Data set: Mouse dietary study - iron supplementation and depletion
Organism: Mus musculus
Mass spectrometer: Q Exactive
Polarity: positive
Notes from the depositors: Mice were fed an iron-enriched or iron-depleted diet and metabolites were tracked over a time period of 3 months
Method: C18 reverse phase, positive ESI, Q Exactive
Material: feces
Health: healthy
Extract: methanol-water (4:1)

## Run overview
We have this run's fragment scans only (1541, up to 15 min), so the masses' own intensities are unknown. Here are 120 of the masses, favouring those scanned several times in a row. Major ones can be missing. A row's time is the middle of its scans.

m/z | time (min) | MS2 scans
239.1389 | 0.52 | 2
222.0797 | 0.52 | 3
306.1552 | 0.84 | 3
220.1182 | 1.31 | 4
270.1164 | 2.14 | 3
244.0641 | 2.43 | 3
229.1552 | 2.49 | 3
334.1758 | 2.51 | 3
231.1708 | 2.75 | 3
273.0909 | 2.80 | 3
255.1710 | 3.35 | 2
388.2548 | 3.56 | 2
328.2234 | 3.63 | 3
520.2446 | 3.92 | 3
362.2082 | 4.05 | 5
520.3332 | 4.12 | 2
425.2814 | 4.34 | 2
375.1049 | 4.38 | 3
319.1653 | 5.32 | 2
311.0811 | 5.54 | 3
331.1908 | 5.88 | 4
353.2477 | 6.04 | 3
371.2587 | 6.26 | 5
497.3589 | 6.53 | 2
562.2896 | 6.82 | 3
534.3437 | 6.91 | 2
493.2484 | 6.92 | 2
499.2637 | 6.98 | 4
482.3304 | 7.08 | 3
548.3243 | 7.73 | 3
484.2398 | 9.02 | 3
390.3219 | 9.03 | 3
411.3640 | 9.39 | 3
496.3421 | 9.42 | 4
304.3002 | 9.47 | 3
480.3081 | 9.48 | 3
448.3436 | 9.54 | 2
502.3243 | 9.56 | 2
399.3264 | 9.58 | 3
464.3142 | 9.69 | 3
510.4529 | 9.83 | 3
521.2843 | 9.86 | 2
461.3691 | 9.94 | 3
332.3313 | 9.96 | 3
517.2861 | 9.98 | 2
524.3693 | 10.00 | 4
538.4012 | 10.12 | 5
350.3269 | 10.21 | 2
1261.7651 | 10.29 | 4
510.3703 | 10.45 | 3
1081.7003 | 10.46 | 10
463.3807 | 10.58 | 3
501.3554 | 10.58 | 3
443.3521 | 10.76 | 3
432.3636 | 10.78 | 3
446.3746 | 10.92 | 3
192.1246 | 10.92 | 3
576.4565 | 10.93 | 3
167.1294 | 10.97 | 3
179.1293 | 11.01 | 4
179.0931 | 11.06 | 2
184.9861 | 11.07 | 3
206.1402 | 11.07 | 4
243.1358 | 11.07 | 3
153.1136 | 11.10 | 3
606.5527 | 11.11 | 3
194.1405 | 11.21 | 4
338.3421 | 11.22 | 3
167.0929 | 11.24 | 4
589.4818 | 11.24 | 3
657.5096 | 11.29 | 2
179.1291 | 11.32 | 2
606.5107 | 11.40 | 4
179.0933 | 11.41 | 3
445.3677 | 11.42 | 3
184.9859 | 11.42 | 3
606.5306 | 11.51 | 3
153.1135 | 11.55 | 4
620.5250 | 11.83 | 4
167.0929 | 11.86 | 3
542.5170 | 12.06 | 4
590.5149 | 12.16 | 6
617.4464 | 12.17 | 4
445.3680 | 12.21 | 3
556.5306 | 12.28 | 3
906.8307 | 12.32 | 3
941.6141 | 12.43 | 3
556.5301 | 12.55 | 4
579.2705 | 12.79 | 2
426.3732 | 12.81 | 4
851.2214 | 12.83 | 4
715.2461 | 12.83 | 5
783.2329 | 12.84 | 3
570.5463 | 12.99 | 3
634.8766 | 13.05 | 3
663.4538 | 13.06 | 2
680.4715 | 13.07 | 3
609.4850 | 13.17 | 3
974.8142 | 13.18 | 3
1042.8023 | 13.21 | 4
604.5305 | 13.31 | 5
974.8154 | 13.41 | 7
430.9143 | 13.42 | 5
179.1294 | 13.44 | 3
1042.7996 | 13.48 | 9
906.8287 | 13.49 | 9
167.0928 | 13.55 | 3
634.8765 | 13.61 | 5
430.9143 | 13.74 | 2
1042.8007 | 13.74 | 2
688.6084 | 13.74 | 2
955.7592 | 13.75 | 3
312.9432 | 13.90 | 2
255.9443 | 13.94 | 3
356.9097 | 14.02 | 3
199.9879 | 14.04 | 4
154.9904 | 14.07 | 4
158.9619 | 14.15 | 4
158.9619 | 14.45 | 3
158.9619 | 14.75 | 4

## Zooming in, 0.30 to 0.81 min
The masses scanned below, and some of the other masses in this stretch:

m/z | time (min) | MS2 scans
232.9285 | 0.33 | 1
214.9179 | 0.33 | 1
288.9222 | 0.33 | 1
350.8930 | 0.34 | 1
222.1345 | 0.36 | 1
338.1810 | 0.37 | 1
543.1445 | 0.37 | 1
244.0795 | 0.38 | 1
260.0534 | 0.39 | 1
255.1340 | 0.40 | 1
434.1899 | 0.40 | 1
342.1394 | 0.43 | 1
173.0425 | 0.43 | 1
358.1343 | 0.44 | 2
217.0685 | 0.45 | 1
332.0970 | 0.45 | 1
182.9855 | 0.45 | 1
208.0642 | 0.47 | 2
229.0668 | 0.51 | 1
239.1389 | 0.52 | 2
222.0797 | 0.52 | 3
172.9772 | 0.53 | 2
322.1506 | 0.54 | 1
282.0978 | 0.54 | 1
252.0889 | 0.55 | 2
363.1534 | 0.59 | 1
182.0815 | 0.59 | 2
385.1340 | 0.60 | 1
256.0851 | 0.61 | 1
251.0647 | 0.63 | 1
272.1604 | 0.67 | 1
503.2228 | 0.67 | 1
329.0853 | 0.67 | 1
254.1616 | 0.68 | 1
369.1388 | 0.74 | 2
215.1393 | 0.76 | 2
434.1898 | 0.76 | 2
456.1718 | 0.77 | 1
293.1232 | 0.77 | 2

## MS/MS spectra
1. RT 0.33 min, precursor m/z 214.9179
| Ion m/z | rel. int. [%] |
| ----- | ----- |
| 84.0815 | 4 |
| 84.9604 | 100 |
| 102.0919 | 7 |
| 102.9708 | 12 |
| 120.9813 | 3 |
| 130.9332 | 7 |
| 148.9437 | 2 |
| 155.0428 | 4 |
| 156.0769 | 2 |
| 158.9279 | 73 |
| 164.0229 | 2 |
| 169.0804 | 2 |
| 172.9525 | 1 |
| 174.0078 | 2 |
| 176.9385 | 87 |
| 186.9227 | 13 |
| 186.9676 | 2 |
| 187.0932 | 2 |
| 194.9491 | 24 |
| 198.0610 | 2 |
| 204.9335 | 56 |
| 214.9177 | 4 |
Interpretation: Reads as inorganic or metal-containing ion. Confidence 0.80.

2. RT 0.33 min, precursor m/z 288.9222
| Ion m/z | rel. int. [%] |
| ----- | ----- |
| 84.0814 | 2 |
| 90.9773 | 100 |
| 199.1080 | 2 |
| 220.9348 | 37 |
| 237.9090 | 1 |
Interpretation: Reads as inorganic or metal-containing ion. Confidence 0.65.

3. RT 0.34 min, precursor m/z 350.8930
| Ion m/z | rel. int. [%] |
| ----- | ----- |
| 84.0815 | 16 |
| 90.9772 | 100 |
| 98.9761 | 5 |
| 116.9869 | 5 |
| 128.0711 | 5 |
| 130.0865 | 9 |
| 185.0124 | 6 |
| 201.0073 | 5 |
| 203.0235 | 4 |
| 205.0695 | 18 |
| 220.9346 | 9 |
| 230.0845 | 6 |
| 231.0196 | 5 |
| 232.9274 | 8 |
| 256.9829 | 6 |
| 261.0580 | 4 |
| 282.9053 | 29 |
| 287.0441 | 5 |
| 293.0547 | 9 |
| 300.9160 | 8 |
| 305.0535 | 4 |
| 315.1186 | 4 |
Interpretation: Reads as inorganic or metal-containing ion. A better scan would help confirm this. Confidence 0.78.

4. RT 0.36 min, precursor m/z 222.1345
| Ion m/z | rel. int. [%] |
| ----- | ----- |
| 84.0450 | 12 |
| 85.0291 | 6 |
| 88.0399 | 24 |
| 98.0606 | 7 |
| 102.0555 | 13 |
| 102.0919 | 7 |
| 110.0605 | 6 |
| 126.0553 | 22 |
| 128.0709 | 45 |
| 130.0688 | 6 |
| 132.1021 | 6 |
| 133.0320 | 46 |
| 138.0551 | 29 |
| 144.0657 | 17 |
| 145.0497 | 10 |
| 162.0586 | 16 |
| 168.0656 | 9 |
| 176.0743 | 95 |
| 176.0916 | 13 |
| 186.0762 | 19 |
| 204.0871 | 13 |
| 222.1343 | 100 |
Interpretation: Tentative composition C9H20NO5+. This spectrum alone may not be enough to confirm it.

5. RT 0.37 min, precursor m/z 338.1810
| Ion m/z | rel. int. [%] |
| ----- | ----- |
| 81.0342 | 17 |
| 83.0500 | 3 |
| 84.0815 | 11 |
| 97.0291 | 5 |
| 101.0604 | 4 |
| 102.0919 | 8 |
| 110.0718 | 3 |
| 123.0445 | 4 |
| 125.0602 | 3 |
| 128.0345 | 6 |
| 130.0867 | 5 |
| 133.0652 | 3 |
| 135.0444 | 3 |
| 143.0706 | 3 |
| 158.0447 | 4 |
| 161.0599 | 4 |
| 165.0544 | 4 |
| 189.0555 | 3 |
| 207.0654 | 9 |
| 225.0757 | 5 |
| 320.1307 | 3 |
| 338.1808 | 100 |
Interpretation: Small ions: 143.0706 C7H11O3+, 130.0867 C6H12NO2+, 128.0345 C5H6NO3+, 125.0602 C7H9O2+, 123.0445 C7H7O2+, 110.0718 C5H8N3+, 102.0919 C5H12NO+, 101.0604 C5H9O2+, 97.0291 C5H5O2+, 84.0815 C5H10N+, 83.0500 C5H7O+, 81.0342 C5H5O+. Possible markers: 110.0718 (histidine immonium), 84.0815 (lysine or pipecolate immonium). No confident formula. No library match.

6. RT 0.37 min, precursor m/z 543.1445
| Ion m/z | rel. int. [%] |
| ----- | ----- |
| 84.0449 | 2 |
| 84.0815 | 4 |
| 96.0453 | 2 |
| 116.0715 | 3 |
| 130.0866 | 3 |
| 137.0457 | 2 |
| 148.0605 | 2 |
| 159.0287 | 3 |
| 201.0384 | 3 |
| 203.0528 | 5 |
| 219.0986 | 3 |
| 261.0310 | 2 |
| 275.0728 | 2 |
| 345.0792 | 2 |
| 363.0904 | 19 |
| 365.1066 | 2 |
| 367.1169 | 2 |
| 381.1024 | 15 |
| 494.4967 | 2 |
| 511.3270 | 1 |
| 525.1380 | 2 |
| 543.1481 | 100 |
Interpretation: Small ions: 130.0866 C6H12NO2+, 116.0715 C5H10NO2+, 96.0453 C5H6NO+, 84.0815 C5H10N+, 84.0449 C4H6NO+. Possible markers: 84.0815 (lysine or pipecolate immonium). No confident formula. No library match.

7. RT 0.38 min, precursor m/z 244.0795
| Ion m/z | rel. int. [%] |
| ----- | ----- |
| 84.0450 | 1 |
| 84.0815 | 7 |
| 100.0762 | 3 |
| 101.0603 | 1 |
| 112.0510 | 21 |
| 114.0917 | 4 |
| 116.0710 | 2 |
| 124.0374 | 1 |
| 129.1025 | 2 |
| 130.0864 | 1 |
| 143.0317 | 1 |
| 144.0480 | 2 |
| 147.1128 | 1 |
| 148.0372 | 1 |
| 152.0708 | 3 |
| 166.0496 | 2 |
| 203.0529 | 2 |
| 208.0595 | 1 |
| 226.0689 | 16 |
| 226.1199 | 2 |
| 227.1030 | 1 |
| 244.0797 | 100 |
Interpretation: Likely formula C8H15NO6 ([M+Na]+, ion C8H15NNaO6+). Confidence 0.98.
Fragment ions:
  84.0815 C5H10N+
  100.0762 C5H10NO+
  101.0603 C5H9O2+
  114.0917 C6H12NO+
  116.0710 C5H10NO2+
  124.0374 C4H7NNaO2+
  130.0864 C6H12NO2+
  143.0317 C4H8NaO4+
  152.0708 C8H10NO2+
  166.0496 C8H8NO3+
  203.0529 C6H12NaO6+ (loss of C2H3N)
  226.0689 C8H13NNaO5+ (loss of H2O)
  244.0797 precursor
Candidates for C8H15NO6 [M+Na]+, with the chance of each:
  29% N-Acetyl-D-Mannosamine, CC(=O)NC(C=O)C(O)C(O)C(O)CO
  8% N-acetylglucosamine, CC(=O)NC1C(O)OC(CO)C(O)C1O
  63% not listed

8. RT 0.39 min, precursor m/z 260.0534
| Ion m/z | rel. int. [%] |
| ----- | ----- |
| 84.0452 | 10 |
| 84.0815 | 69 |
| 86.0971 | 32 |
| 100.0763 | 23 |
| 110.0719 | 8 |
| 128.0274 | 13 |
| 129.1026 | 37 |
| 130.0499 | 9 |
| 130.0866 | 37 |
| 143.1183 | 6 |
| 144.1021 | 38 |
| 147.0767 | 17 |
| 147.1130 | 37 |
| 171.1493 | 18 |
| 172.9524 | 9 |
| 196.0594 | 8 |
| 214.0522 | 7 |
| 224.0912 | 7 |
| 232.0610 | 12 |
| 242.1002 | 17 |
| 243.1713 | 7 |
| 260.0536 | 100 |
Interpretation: Comes out with scan 7, and together they fit one molecule, C8H15NO6, as [M+Na]+ there and [M+K]+ here. Going by this scan only: Tentative composition C6H15NO8P+. This spectrum alone may not be enough to confirm it.

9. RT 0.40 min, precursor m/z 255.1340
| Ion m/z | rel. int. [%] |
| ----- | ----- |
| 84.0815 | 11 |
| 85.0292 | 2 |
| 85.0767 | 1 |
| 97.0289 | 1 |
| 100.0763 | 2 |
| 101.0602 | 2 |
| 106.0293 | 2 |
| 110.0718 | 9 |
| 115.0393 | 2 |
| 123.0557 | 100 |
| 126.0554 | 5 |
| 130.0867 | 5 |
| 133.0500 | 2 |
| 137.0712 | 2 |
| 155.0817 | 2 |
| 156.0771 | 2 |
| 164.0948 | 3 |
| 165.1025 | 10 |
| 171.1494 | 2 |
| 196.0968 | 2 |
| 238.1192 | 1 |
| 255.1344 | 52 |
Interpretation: Tentative composition C12H19N2O4+. This ion alone may not settle the call. Confidence 0.66.
Fragment ions:
  84.0815 C5H10N+
  123.0557 C6H7N2O+
  126.0554 C6H8NO2+
  130.0867 C6H12NO2+
  165.1025 C9H13N2O+ (loss of C3H6O3)
  255.1344 precursor

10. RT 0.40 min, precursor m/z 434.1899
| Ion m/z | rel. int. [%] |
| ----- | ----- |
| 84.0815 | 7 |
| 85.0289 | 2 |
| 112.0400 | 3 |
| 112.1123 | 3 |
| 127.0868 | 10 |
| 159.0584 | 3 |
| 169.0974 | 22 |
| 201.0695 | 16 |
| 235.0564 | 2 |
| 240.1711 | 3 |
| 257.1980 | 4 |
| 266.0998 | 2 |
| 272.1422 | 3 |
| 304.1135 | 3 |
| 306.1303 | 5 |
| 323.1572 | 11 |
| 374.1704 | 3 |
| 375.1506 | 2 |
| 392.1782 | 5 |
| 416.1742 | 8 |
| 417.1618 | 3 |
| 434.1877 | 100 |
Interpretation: Neutral losses: C2H4O2 to 374.1704. Small ions: 127.0868 C6H11N2O+, 112.1123 C7H14N+, 112.0400 C5H6NO2+, 85.0289 C4H5O2+, 84.0815 C5H10N+. Possible markers: 84.0815 (lysine or pipecolate immonium). No confident formula. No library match.

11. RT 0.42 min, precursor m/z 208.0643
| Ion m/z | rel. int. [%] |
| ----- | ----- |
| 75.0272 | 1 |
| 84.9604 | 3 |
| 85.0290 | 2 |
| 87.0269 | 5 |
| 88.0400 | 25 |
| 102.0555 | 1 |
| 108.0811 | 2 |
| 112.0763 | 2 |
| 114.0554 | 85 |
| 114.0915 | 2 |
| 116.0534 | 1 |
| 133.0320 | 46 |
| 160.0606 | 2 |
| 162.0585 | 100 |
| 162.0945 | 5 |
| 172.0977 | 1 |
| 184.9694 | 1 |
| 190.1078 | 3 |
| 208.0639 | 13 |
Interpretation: Tentatively 2-(carboxymethylamino)-4-methylsulfanylbutanoic acid, CSCCC(NCC(=O)O)C(=O)O (C7H13NO4S, [M+H]+). Confidence 0.60.
Fragment ions:
  87.0269 C4H7S+
  88.0400 C3H6NO2+
  114.0554 C5H8NO2+ (loss of C2H6O2S)
  133.0320 C5H9O2S+ (loss of C2H5NO2)
  162.0585 C6H12NO2S+ (loss of CH2O2)
  208.0639 precursor
Candidates for C7H13NO4S [M+H]+, with the chance of each:
  60% 2-(carboxymethylamino)-4-methylsulfanylbutanoic acid, CSCCC(NCC(=O)O)C(=O)O
  40% not listed

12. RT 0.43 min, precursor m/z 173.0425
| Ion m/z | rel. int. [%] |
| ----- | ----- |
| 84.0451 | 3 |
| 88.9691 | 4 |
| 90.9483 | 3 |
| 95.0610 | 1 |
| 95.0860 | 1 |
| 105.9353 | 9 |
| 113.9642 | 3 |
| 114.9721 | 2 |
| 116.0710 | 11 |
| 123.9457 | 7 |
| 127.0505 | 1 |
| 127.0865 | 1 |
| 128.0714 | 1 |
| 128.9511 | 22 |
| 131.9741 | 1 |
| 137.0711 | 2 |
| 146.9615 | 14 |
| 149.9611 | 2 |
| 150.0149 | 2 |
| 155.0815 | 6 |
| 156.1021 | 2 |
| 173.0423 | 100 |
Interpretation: Small ions: 127.0505 C5H7N2O2+. No confident formula. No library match.

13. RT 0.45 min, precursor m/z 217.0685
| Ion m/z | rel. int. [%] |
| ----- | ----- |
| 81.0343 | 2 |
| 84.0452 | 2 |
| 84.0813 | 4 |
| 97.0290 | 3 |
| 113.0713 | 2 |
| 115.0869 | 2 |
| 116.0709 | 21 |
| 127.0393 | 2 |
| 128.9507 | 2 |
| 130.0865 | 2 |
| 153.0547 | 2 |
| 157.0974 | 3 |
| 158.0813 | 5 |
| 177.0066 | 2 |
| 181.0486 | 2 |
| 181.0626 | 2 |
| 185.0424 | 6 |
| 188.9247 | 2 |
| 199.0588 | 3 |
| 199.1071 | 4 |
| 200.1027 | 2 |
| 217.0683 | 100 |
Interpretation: Neutral losses: H2O to 199.0588, CH4O to 185.0424. Small ions: 113.0713 C5H9N2O+, 84.0452 C4H6NO+, 81.0343 C5H5O+. No confident formula. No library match.

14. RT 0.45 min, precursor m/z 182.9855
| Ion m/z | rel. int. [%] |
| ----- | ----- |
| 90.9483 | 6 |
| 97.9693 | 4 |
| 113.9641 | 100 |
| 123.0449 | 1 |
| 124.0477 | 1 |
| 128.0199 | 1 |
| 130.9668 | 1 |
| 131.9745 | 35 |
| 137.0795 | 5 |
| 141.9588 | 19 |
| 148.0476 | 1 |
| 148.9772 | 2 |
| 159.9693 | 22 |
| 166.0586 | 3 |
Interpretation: Reads as inorganic or metal-containing ion. Confidence 0.80.

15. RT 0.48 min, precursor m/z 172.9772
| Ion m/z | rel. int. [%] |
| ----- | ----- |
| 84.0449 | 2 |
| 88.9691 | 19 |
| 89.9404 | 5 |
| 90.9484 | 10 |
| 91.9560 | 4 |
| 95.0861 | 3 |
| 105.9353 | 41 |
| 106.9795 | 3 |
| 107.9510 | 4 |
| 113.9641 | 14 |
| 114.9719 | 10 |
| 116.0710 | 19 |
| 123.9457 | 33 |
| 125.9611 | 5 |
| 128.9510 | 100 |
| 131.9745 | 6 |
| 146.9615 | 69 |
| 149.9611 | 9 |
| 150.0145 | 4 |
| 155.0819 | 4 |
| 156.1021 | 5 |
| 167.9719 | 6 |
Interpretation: Reads as inorganic or metal-containing ion. Confidence 0.80.

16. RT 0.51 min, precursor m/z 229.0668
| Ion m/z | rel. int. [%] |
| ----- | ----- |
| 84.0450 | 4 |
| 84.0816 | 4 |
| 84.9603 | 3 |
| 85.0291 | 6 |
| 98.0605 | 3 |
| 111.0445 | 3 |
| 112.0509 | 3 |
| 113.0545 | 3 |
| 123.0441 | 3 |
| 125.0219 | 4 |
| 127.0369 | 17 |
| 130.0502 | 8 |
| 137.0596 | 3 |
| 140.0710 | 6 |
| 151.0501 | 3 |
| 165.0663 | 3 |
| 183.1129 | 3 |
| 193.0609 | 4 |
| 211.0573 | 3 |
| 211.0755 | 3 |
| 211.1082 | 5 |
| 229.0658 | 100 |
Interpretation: Neutral losses: H2O to 211.0573. Small ions: 85.0291 C4H5O2+, 84.0816 C5H10N+, 84.0450 C4H6NO+. Possible markers: 84.0816 (lysine or pipecolate immonium), 84.0450 (glutamate or glutamine fragment). No confident formula. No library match.

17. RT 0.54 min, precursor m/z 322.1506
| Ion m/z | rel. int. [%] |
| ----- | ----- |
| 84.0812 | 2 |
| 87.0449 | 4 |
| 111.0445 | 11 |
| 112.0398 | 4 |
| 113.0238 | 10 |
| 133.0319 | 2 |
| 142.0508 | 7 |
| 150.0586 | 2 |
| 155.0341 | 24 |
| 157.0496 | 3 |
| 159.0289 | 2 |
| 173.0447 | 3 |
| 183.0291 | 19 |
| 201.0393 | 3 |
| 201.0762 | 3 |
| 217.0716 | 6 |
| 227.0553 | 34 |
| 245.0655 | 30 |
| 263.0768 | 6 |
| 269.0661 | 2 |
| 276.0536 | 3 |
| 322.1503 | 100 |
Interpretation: Tentative composition C13H24NO8+. Confidence 0.75.
Fragment ions:
  84.0812 C5H10N+
  87.0449 C4H7O2+
  111.0445 C6H7O2+
  112.0398 C5H6NO2+
  113.0238 C5H5O3+
  142.0508 C6H8NO3+
  155.0341 C7H7O4+
  157.0496 C7H9O4+
  159.0289 C6H7O5+
  173.0447 C7H9O5+
  201.0762 C9H13O5+
  217.0716 C9H13O6+
  227.0553 C10H11O6+
  245.0655 C10H13O7+
  263.0768 C10H15O8+ (loss of C3H9N)
  322.1503 precursor

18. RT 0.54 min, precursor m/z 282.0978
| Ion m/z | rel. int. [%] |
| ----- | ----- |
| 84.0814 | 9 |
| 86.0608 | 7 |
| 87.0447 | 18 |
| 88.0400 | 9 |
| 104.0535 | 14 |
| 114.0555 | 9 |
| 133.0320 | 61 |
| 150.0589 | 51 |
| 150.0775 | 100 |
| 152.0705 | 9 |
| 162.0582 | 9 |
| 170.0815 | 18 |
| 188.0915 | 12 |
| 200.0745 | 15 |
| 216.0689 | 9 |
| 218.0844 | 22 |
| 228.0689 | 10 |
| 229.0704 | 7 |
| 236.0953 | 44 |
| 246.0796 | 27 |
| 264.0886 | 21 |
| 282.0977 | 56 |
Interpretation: Neutral losses: H2O to 264.0886. Small ions: 114.0555 C5H8NO2+, 88.0400 C3H6NO2+, 87.0447 C4H7O2+, 86.0608 C4H8NO+, 84.0814 C5H10N+. No confident formula. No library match.

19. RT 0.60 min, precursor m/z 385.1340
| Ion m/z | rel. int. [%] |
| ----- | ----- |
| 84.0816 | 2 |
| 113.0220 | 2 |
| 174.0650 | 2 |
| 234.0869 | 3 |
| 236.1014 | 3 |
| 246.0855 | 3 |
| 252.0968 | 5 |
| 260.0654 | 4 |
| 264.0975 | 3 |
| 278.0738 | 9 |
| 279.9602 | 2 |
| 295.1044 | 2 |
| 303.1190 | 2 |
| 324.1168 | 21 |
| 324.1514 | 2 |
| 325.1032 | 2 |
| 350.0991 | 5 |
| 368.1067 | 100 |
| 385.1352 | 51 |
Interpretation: Tentative formulas, best first: C13H22N4NaO8+ 0.22. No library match.

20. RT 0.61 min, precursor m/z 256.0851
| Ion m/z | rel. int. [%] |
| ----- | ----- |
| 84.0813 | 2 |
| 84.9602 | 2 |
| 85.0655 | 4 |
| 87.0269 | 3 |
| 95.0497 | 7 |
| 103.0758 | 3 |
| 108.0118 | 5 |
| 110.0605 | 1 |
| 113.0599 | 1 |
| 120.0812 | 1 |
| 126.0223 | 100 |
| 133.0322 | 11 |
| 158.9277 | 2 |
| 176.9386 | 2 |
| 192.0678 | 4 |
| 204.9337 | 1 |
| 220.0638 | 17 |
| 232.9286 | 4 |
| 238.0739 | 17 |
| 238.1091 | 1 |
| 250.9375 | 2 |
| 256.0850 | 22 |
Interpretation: Likely CC(C)(CO)C(O)C(=O)NCCS(=O)(=O)O (C8H17NO6S, [M+H]+). Confidence 0.73.
Fragment ions:
  95.0497 C6H7O+
  108.0118 C2H6NO2S+
  126.0223 C2H8NO3S+
  133.0322 C5H9O2S+
  220.0638 C8H14NO4S+ (loss of 2 H2O)
  256.0850 precursor
Candidates for C8H17NO6S [M+H]+, with the chance of each:
  73% CC(C)(CO)C(O)C(=O)NCCS(=O)(=O)O
  27% not listed

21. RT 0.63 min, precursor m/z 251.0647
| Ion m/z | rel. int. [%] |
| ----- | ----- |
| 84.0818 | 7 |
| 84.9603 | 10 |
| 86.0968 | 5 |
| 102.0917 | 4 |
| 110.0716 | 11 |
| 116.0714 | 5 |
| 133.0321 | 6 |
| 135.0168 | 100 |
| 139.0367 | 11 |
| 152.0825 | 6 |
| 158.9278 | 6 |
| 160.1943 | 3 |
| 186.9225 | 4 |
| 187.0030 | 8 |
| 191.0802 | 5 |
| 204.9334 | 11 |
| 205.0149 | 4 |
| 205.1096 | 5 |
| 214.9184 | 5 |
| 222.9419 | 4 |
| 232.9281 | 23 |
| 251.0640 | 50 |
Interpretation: Tentatively deoxyuridine, O=c1ccn(C2CC(O)C(CO)O2)c(=O)[nH]1 (C9H12N2O5, [M+Na]+). Confidence 0.50.
Fragment ions:
  84.0818 C5H10N+
  116.0714 C5H10NO2+
  135.0168 C4H4N2NaO2+
  139.0367 C5H8NaO3+
  251.0640 precursor
Candidates for C9H12N2O5 [M+Na]+, with the chance of each:
  50% deoxyuridine, O=c1ccn(C2CC(O)C(CO)O2)c(=O)[nH]1
  50% not listed

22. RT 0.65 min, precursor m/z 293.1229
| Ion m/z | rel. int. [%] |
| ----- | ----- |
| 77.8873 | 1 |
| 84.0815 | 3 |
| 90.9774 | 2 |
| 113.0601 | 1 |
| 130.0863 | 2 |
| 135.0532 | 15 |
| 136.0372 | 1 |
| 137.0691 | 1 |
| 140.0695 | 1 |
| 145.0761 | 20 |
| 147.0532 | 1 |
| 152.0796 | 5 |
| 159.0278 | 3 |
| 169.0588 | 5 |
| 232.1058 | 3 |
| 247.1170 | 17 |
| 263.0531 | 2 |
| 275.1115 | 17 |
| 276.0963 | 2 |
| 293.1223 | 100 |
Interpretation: Likely formula C11H18N4O4 ([M+Na]+, ion C11H18N4NaO4+). A better scan would help confirm this. Confidence 0.86.
Fragment ions:
  84.0815 C5H10N+
  113.0601 C6H9O2+
  130.0863 C6H12NO2+
  135.0532 C5H8N2NaO+
  136.0372 C5H7NNaO2+
  137.0691 C5H10N2NaO+
  145.0761 C9H9N2+
  147.0532 C6H8N2NaO+
  152.0796 C5H11N3NaO+
  159.0278 C5H4N4NaO+
  169.0588 C5H10N2NaO3+
  232.1058 C10H15N3NaO2+ (loss of CH3NO2)
  247.1170 C10H16N4NaO2+ (loss of CH2O2)
  275.1115 C11H16N4NaO3+ (loss of H2O)
  276.0963 C11H15N3NaO4+ (loss of NH3)
  293.1223 precursor

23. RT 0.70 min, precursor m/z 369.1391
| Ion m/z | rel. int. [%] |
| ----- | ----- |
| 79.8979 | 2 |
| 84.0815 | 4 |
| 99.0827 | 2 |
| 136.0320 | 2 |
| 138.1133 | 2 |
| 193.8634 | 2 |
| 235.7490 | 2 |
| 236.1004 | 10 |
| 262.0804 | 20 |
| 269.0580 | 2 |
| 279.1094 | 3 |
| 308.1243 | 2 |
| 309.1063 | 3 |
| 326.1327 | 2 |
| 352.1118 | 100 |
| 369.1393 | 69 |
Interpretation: Tentative formulas, best first: C13H22N4NaO7+ 0.32. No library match.

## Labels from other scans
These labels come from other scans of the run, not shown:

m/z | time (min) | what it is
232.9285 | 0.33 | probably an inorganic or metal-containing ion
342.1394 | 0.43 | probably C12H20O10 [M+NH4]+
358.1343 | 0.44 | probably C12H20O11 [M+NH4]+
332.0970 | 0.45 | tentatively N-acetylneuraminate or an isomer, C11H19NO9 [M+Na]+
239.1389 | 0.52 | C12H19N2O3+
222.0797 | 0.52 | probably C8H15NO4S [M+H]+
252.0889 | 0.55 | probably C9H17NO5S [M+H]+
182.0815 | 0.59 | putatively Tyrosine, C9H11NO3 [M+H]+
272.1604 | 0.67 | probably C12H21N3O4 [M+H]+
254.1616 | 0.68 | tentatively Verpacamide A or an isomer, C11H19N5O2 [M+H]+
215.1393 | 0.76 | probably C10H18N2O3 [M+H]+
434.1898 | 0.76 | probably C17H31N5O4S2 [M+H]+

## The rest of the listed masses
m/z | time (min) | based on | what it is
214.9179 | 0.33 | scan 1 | probably an inorganic or metal-containing ion
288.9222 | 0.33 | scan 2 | probably an inorganic or metal-containing ion
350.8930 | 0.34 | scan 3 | probably an inorganic or metal-containing ion
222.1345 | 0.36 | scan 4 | tentatively C9H20NO5+
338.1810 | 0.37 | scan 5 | unknown
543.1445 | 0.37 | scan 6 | unknown
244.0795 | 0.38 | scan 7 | probably C8H15NO6 [M+Na]+
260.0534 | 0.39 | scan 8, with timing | tentatively C6H15NO8P+, though it may just be [M+K]+ of the molecule that gives 244.0795 (C8H15NO6)
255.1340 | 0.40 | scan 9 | tentatively C12H19N2O4+
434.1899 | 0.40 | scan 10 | unknown
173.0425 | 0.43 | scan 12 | unknown
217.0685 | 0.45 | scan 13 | unknown
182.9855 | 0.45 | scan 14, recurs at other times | probably an inorganic or metal-containing ion (perhaps background, or a peak's tail)
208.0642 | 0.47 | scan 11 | tentatively 2-(carboxymethylamino)-4-methylsulfanylbutanoic acid, C7H13NO4S [M+H]+
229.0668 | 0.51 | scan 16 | unknown
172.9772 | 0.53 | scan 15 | probably an inorganic or metal-containing ion
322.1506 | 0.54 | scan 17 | tentatively C13H24NO8+
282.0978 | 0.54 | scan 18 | unknown
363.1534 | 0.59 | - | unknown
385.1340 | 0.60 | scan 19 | unknown
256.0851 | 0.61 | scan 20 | likely CC(C)(CO)C(O)C(=O)NCCS(=O)(=O)O, C8H17NO6S [M+H]+
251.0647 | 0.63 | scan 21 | tentatively deoxyuridine, C9H12N2O5 [M+Na]+
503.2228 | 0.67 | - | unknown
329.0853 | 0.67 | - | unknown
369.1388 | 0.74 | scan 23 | unknown
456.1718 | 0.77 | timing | probably [M+Na]+ of the molecule that gives 434.1898 (C17H31N5O4S2)
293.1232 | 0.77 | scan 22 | probably C11H18N4O4 [M+Na]+

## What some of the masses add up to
- At 0.76 min, 2 masses probably come from one molecule, C17H31N5O4S2: 434.1898 [M+H]+ and 456.1718 [M+Na]+.